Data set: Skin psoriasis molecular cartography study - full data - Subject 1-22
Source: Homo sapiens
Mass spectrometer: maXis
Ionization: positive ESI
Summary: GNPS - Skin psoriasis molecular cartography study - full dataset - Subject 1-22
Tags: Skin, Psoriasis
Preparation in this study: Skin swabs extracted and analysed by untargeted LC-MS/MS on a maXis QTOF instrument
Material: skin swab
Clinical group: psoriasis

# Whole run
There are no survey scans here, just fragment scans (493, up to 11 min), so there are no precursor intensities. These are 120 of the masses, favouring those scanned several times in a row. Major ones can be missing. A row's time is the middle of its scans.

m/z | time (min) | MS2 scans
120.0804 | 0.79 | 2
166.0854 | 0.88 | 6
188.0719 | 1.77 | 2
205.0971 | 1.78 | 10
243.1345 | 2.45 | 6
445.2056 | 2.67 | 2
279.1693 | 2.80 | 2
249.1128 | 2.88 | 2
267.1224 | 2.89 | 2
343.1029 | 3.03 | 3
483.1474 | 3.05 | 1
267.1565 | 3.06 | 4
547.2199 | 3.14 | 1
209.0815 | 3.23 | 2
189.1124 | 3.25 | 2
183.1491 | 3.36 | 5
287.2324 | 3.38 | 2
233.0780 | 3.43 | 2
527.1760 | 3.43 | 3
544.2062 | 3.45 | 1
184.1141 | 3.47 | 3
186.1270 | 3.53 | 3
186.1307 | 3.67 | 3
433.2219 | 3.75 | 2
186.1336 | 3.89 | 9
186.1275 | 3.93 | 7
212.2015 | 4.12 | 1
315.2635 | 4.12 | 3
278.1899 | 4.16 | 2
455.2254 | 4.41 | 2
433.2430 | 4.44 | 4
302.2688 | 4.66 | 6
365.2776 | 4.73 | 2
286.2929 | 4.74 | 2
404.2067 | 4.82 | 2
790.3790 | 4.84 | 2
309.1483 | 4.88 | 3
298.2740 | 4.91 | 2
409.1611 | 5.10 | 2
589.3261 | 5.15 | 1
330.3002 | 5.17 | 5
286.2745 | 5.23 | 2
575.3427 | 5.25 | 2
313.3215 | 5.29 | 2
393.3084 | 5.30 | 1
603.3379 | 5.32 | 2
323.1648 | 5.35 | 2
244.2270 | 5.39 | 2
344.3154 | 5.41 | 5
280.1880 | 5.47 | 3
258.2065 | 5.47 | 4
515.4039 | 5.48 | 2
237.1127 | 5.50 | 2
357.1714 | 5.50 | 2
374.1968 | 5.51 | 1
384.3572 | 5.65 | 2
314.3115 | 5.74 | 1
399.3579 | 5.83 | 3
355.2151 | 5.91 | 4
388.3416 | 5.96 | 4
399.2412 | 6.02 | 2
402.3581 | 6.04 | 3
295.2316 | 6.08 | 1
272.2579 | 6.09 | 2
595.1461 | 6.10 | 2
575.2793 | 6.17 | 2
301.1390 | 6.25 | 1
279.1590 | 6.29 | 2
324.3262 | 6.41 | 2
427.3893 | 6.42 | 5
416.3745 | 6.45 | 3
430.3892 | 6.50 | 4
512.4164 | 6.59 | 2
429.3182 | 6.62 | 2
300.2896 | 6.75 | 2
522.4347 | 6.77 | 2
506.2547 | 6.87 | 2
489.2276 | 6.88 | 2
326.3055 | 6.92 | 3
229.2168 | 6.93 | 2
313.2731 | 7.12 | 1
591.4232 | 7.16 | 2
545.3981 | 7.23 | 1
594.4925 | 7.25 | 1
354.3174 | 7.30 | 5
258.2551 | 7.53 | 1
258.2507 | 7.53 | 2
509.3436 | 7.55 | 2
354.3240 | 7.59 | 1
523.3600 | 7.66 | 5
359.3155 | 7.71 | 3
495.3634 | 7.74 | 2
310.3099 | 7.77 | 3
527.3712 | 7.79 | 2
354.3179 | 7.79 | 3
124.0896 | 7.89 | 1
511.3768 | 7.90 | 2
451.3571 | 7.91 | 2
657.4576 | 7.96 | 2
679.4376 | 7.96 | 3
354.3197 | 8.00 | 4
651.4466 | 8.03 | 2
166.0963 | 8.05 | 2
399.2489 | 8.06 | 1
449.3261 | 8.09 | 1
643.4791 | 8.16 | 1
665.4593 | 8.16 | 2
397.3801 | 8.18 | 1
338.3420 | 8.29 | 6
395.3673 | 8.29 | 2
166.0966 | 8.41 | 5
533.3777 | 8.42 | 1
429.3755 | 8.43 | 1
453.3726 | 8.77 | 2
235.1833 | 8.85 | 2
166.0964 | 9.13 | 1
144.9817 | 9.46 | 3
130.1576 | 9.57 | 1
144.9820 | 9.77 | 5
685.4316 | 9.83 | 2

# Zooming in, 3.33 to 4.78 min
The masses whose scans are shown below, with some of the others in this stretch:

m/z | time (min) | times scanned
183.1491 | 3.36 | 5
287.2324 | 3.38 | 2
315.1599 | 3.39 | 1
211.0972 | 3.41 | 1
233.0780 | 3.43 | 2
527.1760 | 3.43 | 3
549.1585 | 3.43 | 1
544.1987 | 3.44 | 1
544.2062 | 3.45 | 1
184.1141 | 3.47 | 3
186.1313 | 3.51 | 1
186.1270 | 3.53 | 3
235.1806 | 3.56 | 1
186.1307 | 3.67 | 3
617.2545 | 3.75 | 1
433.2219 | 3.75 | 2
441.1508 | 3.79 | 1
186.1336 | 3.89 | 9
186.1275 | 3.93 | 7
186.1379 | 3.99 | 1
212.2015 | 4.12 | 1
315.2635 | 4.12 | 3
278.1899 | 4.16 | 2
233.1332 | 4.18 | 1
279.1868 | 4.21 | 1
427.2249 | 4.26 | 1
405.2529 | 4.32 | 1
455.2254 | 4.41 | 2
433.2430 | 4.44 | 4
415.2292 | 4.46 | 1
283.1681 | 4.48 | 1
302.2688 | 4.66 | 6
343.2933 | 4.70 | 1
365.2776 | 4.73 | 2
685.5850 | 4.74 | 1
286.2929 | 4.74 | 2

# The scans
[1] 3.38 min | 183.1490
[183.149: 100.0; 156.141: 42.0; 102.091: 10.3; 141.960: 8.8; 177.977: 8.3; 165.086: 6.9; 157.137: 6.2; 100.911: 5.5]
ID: Ion formula C10H19N2O+; adduct and structure open. This scan alone may not settle the call.

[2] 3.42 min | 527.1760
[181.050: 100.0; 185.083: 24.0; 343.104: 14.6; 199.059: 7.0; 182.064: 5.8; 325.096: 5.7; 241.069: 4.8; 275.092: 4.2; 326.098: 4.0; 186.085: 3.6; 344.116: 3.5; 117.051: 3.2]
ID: [M+H]+ of C24H30O13; a weak lead is COc1cc(C(=O)OCC2OC(Oc3cc(OC)c(OC)c(OC)c3)C(O)C(O)C2O)cc(OC)c1O or something close to it. Estimated probability 0.52.
Peaks: m/z 181.050 C9H9O4+; m/z 199.059 C9H11O5+; m/z 241.069 C11H13O6+; m/z 275.092 C15H15O5+; m/z 343.104 C15H19O9+
Ranked candidates for C24H30O13 [M+H]+: COc1cc(C(=O)OCC2OC(Oc3cc(OC)c(OC)c(OC)c3)C(O)C(O)C2O)cc(OC)c1O 0.12; COc1cc(OC)c(OC2OC(COC(=O)c3cc(OC)c(O)c(OC)c3)C(O)C(O)C2O)c(OC)c1 (in silico) 0.04; not listed 0.84

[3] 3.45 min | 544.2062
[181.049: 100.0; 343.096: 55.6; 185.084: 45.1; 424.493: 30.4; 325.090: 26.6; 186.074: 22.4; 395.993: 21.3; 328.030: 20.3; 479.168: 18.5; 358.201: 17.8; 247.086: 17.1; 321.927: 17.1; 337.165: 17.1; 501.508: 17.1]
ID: Appears at about the same time as scan 2, and the two masses fit one molecule, C24H30O13, as [M+H]+ there and [M+NH4]+ here. The ion is then C24H34NO13+.
Peaks: m/z 181.049 C9H9O4+; m/z 185.084 C12H11NO+•; m/z 186.074 C8H12NO4+; m/z 325.090 C15H17O8+; m/z 328.030 C12H10NO10+; m/z 337.165 C18H25O6+; m/z 358.201 C21H28NO4+

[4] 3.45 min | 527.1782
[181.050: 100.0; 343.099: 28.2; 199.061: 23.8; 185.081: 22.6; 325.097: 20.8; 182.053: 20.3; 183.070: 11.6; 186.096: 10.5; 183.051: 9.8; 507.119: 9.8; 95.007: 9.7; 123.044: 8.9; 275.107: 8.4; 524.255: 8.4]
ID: Best ion formula, uncertain: C24H31O13+. Estimated probability 0.61.
Peaks: m/z 123.044 C7H7O2+; m/z 181.050 C9H9O4+; m/z 185.081 C9H13O4+; m/z 199.061 C9H11O5+; m/z 275.107 C19H15O2+
Ranked candidates for C24H30O13 [M+H]+: COc1cc(C(=O)OCC2OC(Oc3cc(OC)c(OC)c(OC)c3)C(O)C(O)C2O)cc(OC)c1O 0.21; not listed 0.79

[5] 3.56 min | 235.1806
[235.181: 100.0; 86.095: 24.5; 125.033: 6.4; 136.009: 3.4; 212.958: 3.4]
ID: C14H23N2O+; most likely C14H22N2O as [M+H]+. No structure assigned. Estimated probability 0.81.
Peaks: m/z 86.095 C5H12N+; m/z 235.181 precursor

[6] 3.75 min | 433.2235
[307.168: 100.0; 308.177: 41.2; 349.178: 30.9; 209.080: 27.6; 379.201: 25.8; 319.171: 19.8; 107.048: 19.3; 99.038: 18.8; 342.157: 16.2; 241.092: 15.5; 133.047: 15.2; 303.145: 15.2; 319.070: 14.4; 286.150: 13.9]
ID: Best ion formula, uncertain: C24H33O7+. This scan alone may not settle the call. Estimated probability 0.71.
Peaks: m/z 107.048 C7H7O+; m/z 209.080 C11H13O4+; m/z 303.145 C14H23O7+; m/z 307.168 C21H23O2+; m/z 308.177 C21H24O2+•; m/z 319.171 C22H23O2+; m/z 349.178 C23H25O3+

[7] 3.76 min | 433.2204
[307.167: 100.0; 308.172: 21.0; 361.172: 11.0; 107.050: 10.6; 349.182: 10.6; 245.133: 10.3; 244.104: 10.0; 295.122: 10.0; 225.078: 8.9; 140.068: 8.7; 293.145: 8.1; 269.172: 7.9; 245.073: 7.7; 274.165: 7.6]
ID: Best ion formula, uncertain: C24H33O7+. This scan alone may not settle the call. Estimated probability 0.79.
Peaks: m/z 307.167 C21H23O2+; m/z 349.182 C23H25O3+
Ranked candidates for C24H32O7 [M+H]+: CCOC(=O)OC1(C(=O)CO)CCC2C3CCC4=CC(=O)C=CC4(C)C3C(O)CC21C 0.14; CCOC(=O)OCC(=O)C1(O)CCC2C3CCC4=CC(=O)C=CC4(C)C3C(O)CC21C 0.03; not listed 0.83

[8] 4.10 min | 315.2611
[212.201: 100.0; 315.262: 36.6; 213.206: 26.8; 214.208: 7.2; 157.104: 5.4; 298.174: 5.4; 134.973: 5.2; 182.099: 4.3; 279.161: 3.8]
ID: Best ion formula, uncertain: C17H35N2O3+. This scan alone may not settle the call. Estimated probability 0.82.
Peaks: m/z 212.201 C13H26NO+; m/z 315.262 precursor

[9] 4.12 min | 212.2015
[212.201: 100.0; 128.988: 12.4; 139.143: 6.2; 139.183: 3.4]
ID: Best ion formula, uncertain: C13H26NO+.

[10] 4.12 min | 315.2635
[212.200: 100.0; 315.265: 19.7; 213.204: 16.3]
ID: Tentatively 2-[3-(decanoylamino)propyl-dimethylazaniumyl]acetate, CCCCCCCCCC(=O)NCCC[N+](C)(C)CC(=O)[O-] (C17H34N2O3, [M+H]+). Estimated probability 0.54.
Peaks: m/z 212.200 C13H26NO+; m/z 315.265 precursor
Ranked candidates for C17H34N2O3 [M+H]+: 2-[3-(decanoylamino)propyl-dimethylazaniumyl]acetate, CCCCCCCCCC(=O)NCCC[N+](C)(C)CC(=O)[O-] 0.54; not listed 0.46

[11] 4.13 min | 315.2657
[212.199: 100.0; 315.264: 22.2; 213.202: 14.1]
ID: Best ion formula, uncertain: C17H35N2O3+. This scan alone may not settle the call.

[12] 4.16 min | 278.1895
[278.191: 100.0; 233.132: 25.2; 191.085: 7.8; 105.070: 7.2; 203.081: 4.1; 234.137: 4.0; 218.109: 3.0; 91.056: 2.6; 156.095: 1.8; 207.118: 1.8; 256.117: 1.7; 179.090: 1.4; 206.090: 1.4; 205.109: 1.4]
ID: Ion formula C20H24N+; adduct and structure open. This scan alone may not settle the call. Estimated probability 0.98.
Peaks: m/z 105.070 C8H9+; m/z 191.085 C15H11+ loss of C5H13N; m/z 207.118 C16H15+ loss of C4H9N; m/z 218.109 C17H14+•; m/z 233.132 C18H17+ loss of C2H7N; m/z 278.191 precursor

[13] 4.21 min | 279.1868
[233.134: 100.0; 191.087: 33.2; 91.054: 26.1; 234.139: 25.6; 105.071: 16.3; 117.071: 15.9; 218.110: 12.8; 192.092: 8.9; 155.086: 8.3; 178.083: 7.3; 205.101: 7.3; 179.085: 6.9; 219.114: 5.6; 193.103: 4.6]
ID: By mass alone: 155.086 C12H11+, 117.071 C9H9+, 105.071 C8H9+, 91.054 C7H7+. Possible markers: 91.054 (benzyl or tropylium).

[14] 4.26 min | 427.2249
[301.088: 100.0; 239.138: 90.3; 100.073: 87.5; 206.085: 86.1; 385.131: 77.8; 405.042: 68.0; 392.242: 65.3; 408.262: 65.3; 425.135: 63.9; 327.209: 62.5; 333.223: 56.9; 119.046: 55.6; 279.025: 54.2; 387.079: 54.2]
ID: Best ion formula, uncertain: C21H34F2NaO5+. This ion alone may not settle the call.

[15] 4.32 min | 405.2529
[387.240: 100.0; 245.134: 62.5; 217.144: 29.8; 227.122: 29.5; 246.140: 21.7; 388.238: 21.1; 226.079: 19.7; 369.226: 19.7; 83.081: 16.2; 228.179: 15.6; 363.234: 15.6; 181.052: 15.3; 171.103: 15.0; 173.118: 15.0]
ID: Best ion formula, uncertain: C26H33N2O2+. This scan alone may not settle the call.

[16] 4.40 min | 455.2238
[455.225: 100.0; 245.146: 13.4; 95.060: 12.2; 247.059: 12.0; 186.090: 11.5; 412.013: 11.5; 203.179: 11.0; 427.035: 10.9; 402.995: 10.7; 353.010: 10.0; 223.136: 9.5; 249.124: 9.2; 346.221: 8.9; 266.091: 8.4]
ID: Best ion formula, uncertain: C21H36NaO9+. This ion alone may not settle the call.

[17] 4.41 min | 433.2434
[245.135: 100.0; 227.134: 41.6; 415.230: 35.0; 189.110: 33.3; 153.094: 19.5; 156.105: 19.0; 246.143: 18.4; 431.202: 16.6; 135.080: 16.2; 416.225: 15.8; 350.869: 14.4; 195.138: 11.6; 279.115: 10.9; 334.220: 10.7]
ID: Best ion formula, uncertain: C21H37O9+. Much of the strong signal is not assigned to this ion.

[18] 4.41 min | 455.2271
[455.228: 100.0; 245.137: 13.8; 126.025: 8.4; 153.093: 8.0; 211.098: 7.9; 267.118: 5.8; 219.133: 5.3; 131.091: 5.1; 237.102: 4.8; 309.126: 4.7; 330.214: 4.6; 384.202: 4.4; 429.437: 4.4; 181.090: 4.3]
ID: Best ion formula, uncertain: C21H36NaO9+. This ion alone may not settle the call.

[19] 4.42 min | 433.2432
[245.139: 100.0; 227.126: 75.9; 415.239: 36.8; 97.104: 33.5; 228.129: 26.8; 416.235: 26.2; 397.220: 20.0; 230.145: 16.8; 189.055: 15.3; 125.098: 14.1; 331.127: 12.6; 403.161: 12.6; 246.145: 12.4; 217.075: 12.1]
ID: Best ion formula, uncertain: C21H37O9+.
Peaks: m/z 189.055 C11H9O3+; m/z 227.126 C12H19O4+; m/z 245.139 C12H21O5+; m/z 397.220 C21H33O7+ loss of 2 H2O

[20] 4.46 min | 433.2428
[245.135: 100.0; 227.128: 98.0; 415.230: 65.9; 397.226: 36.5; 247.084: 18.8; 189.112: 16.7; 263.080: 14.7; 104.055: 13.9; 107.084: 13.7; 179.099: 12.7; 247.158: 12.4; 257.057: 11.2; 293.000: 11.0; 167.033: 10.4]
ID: Best ion formula, uncertain: C22H33N4O5+. This scan alone may not settle the call. Estimated probability 0.81.
Peaks: m/z 107.084 C8H11+; m/z 167.033 C8H7O4+; m/z 247.158 C15H21NO2+•; m/z 263.080 C13H13NO5+•; m/z 397.226 C22H29N4O3+ loss of 2 H2O

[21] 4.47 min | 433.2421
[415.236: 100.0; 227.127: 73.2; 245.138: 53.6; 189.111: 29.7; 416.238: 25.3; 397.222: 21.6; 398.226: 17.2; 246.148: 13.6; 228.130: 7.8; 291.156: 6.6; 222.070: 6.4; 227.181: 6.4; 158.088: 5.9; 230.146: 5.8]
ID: Best ion formula, uncertain: C21H37O9+. This scan alone may not settle the call. Estimated probability 0.79.
Peaks: m/z 189.111 C9H17O4+; m/z 227.127 C12H19O4+; m/z 245.138 C12H21O5+; m/z 397.222 C21H33O7+ loss of 2 H2O

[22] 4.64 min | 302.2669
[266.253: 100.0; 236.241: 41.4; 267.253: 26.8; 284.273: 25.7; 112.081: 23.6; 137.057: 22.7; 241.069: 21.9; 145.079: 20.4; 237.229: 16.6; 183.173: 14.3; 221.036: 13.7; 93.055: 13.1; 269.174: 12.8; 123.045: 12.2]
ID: Best ion formula, uncertain: C17H36NO3+. This scan alone may not settle the call. Much of the strong signal is not assigned to this ion.

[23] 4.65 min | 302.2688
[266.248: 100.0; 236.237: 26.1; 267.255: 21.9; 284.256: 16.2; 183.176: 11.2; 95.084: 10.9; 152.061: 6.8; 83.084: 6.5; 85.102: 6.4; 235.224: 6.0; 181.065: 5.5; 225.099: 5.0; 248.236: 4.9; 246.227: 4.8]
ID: A weak lead: SPB 17:1;O3, C17H35NO3, [M+H]+. Estimated probability 0.65.
Peaks: m/z 85.102 C6H13+; m/z 95.084 C7H11+; m/z 236.237 C16H30N+; m/z 248.236 C17H30N+ loss of 3 H2O; m/z 266.248 C17H32NO+ loss of 2 H2O

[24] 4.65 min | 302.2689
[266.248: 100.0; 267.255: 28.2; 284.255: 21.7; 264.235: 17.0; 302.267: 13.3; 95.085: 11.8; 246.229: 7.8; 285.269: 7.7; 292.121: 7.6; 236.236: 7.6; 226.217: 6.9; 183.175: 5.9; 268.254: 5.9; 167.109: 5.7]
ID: A weak lead: SPB 17:1;O3, C17H35NO3, [M+H]+. Estimated probability 0.64.
Peaks: m/z 95.085 C7H11+; m/z 183.175 C12H23O+; m/z 226.217 C14H28NO+ loss of C3H8O2; m/z 236.236 C16H30N+; m/z 266.248 C17H32NO+ loss of 2 H2O; m/z 302.267 precursor

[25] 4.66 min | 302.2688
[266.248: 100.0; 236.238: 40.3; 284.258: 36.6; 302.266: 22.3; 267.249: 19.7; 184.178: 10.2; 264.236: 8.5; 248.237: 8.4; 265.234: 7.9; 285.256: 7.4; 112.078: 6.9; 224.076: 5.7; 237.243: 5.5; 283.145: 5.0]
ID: C17H36NO3+; most likely C17H35NO3 as [M+H]+. No structure assigned. This scan alone may not settle the call. Estimated probability 0.75.
Peaks: m/z 236.238 C16H30N+; m/z 248.237 C17H30N+ loss of 3 H2O; m/z 266.248 C17H32NO+ loss of 2 H2O; m/z 284.258 C17H34NO2+ loss of H2O; m/z 302.266 precursor
Ranked candidates for C17H35NO3 [M+H]+: 2-dodecyl-5-(hydroxymethyl)pyrrolidine-3,4-diol, CCCCCCCCCCCCC1NC(CO)C(O)C1O 0.06; 2-(hydroxymethyl)-6-undecylpiperidine-3,4-diol, CCCCCCCCCCCC1CC(O)C(O)C(CO)N1 0.05; 2-(1-hydroxytridecyl)pyrrolidine-3,4-diol, CCCCCCCCCCCCC(O)C1NCC(O)C1O 0.04; not listed 0.85

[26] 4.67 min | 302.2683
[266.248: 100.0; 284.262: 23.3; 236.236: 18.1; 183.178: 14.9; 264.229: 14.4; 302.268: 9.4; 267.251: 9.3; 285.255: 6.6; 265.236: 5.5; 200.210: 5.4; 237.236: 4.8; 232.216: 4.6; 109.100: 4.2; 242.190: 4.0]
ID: Best ion formula, uncertain: C17H36NO3+. This scan alone may not settle the call. Estimated probability 0.78.
Peaks: m/z 109.100 C8H13+; m/z 236.236 C16H30N+; m/z 266.248 C17H32NO+ loss of 2 H2O; m/z 302.268 precursor
Ranked candidates for C17H35NO3 [M+H]+: 2-dodecyl-5-(hydroxymethyl)pyrrolidine-3,4-diol, CCCCCCCCCCCCC1NC(CO)C(O)C1O 0.12; 2-(hydroxymethyl)-6-undecylpiperidine-3,4-diol, CCCCCCCCCCCC1CC(O)C(O)C(CO)N1 0.08; 2-(1-hydroxytridecyl)pyrrolidine-3,4-diol, CCCCCCCCCCCCC(O)C1NCC(O)C1O 0.06; 2-dodecylpiperidine-3,4,5-triol, CCCCCCCCCCCCC1NCC(O)C(O)C1O 0.04; not listed 0.70

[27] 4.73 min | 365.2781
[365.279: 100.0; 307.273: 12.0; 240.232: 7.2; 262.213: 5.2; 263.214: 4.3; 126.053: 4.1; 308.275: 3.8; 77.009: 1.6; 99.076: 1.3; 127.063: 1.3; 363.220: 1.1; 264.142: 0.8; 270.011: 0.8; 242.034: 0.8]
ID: [M+Na]+ of C19H38N2O3: Lauramidopropyl betaine, CCCCCCCCCCCC(=O)NCCC[N+](C)(C)CC(=O)[O-], or an isomer much like it. This scan alone may not settle the call. Estimated probability 0.93.
Peaks: m/z 126.053 C4H9NNaO2+; m/z 240.232 C15H30NO+; m/z 262.213 C15H29NNaO+; m/z 365.279 precursor

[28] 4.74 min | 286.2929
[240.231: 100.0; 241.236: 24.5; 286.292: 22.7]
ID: C17H37N2O+; most likely C17H36N2O as [M+H]+. No structure assigned. What was isolated is the M+1 isotope of that ion. Estimated probability 0.85.

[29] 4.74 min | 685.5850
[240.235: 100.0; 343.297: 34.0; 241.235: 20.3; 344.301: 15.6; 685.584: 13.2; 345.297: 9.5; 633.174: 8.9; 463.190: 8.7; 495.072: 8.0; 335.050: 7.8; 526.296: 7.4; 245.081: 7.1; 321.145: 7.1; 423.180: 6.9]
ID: Appears at about the same time as scan 27, and the two masses fit one molecule, C19H38N2O3, as [M+Na]+ there and [2M+H]+ here. So this ion is probably C38H77N4O6+.

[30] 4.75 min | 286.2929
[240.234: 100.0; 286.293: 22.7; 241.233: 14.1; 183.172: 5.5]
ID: C17H37N2O+; most likely C17H36N2O as [M+H]+. No structure assigned. What was isolated is the M+1 isotope of that ion. Estimated probability 0.81.

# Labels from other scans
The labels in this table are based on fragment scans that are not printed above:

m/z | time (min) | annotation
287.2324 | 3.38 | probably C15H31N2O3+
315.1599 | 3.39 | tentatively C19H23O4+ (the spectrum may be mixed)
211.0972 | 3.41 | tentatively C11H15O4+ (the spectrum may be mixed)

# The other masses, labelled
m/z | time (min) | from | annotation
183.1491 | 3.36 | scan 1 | probably C10H19N2O+
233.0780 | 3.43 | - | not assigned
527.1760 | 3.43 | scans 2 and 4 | tentatively COc1cc(C(=O)OCC2OC(Oc3cc(OC)c(OC)c(OC)c3)C(O)C(O)C2O)cc(OC)c1O or an isomer, C24H30O13 [M+H]+
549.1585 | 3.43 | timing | probably [M+Na]+ of the molecule that gives 527.1760 (C24H30O13)
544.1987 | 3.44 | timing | probably [M+NH4]+ of the molecule that gives 527.1760 (C24H30O13)
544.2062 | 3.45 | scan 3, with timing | probably [M+NH4]+ of the molecule that gives 527.1760 (C24H30O13)
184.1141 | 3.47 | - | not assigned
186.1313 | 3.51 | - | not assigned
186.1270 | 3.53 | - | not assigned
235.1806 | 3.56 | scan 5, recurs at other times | probably C14H22N2O [M+H]+ (perhaps background, or a peak's tail)
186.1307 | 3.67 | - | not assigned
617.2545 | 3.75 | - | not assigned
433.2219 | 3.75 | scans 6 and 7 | tentatively C24H33O7+
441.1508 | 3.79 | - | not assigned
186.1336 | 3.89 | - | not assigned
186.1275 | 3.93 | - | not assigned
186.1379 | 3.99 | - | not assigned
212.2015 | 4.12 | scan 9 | tentatively C13H26NO+
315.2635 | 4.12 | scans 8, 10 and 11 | tentatively 2-[3-(decanoylamino)propyl-dimethylazaniumyl]acetate, C17H34N2O3 [M+H]+, usually a lab contaminant
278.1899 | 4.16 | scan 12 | probably C20H24N+
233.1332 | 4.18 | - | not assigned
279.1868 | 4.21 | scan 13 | not assigned
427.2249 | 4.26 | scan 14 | tentatively C21H34F2NaO5+
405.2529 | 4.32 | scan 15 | tentatively C26H33N2O2+
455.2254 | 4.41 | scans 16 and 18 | tentatively C21H36NaO9+
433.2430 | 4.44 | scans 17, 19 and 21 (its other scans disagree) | tentatively C21H37O9+ (the spectrum may be mixed)
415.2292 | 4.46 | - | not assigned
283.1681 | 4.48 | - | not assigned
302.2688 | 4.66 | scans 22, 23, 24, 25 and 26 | tentatively SPB 17:1;O3, C17H35NO3 [M+H]+
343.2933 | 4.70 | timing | probably [M+H]+ of the molecule that gives 365.2776 (likely Lauramidopropyl betaine or an isomer), usually a lab contaminant
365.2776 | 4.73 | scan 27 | likely Lauramidopropyl betaine or an isomer, C19H38N2O3 [M+Na]+, usually a lab contaminant
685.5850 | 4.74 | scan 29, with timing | probably [2M+H]+ of the molecule that gives 365.2776 (likely Lauramidopropyl betaine or an isomer), usually a lab contaminant
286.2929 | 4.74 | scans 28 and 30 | perhaps an isotope peak of C17H37N2O+

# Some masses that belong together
- At 3.43 min, 4 masses probably come from one molecule, tentatively COc1cc(C(=O)OCC2OC(Oc3cc(OC)c(OC)c(OC)c3)C(O)C(O)C2O)cc(OC)c1O or an isomer (C24H30O13): 527.1760 [M+H]+, 549.1585 [M+Na]+, 544.1987 [M+NH4]+ and 544.2062 [M+NH4]+.
- At 4.73 min, 3 masses probably come from one molecule, likely Lauramidopropyl betaine or an isomer (C19H38N2O3), usually a lab contaminant: 365.2776 [M+Na]+, 343.2933 [M+H]+ and 685.5850 [2M+H]+.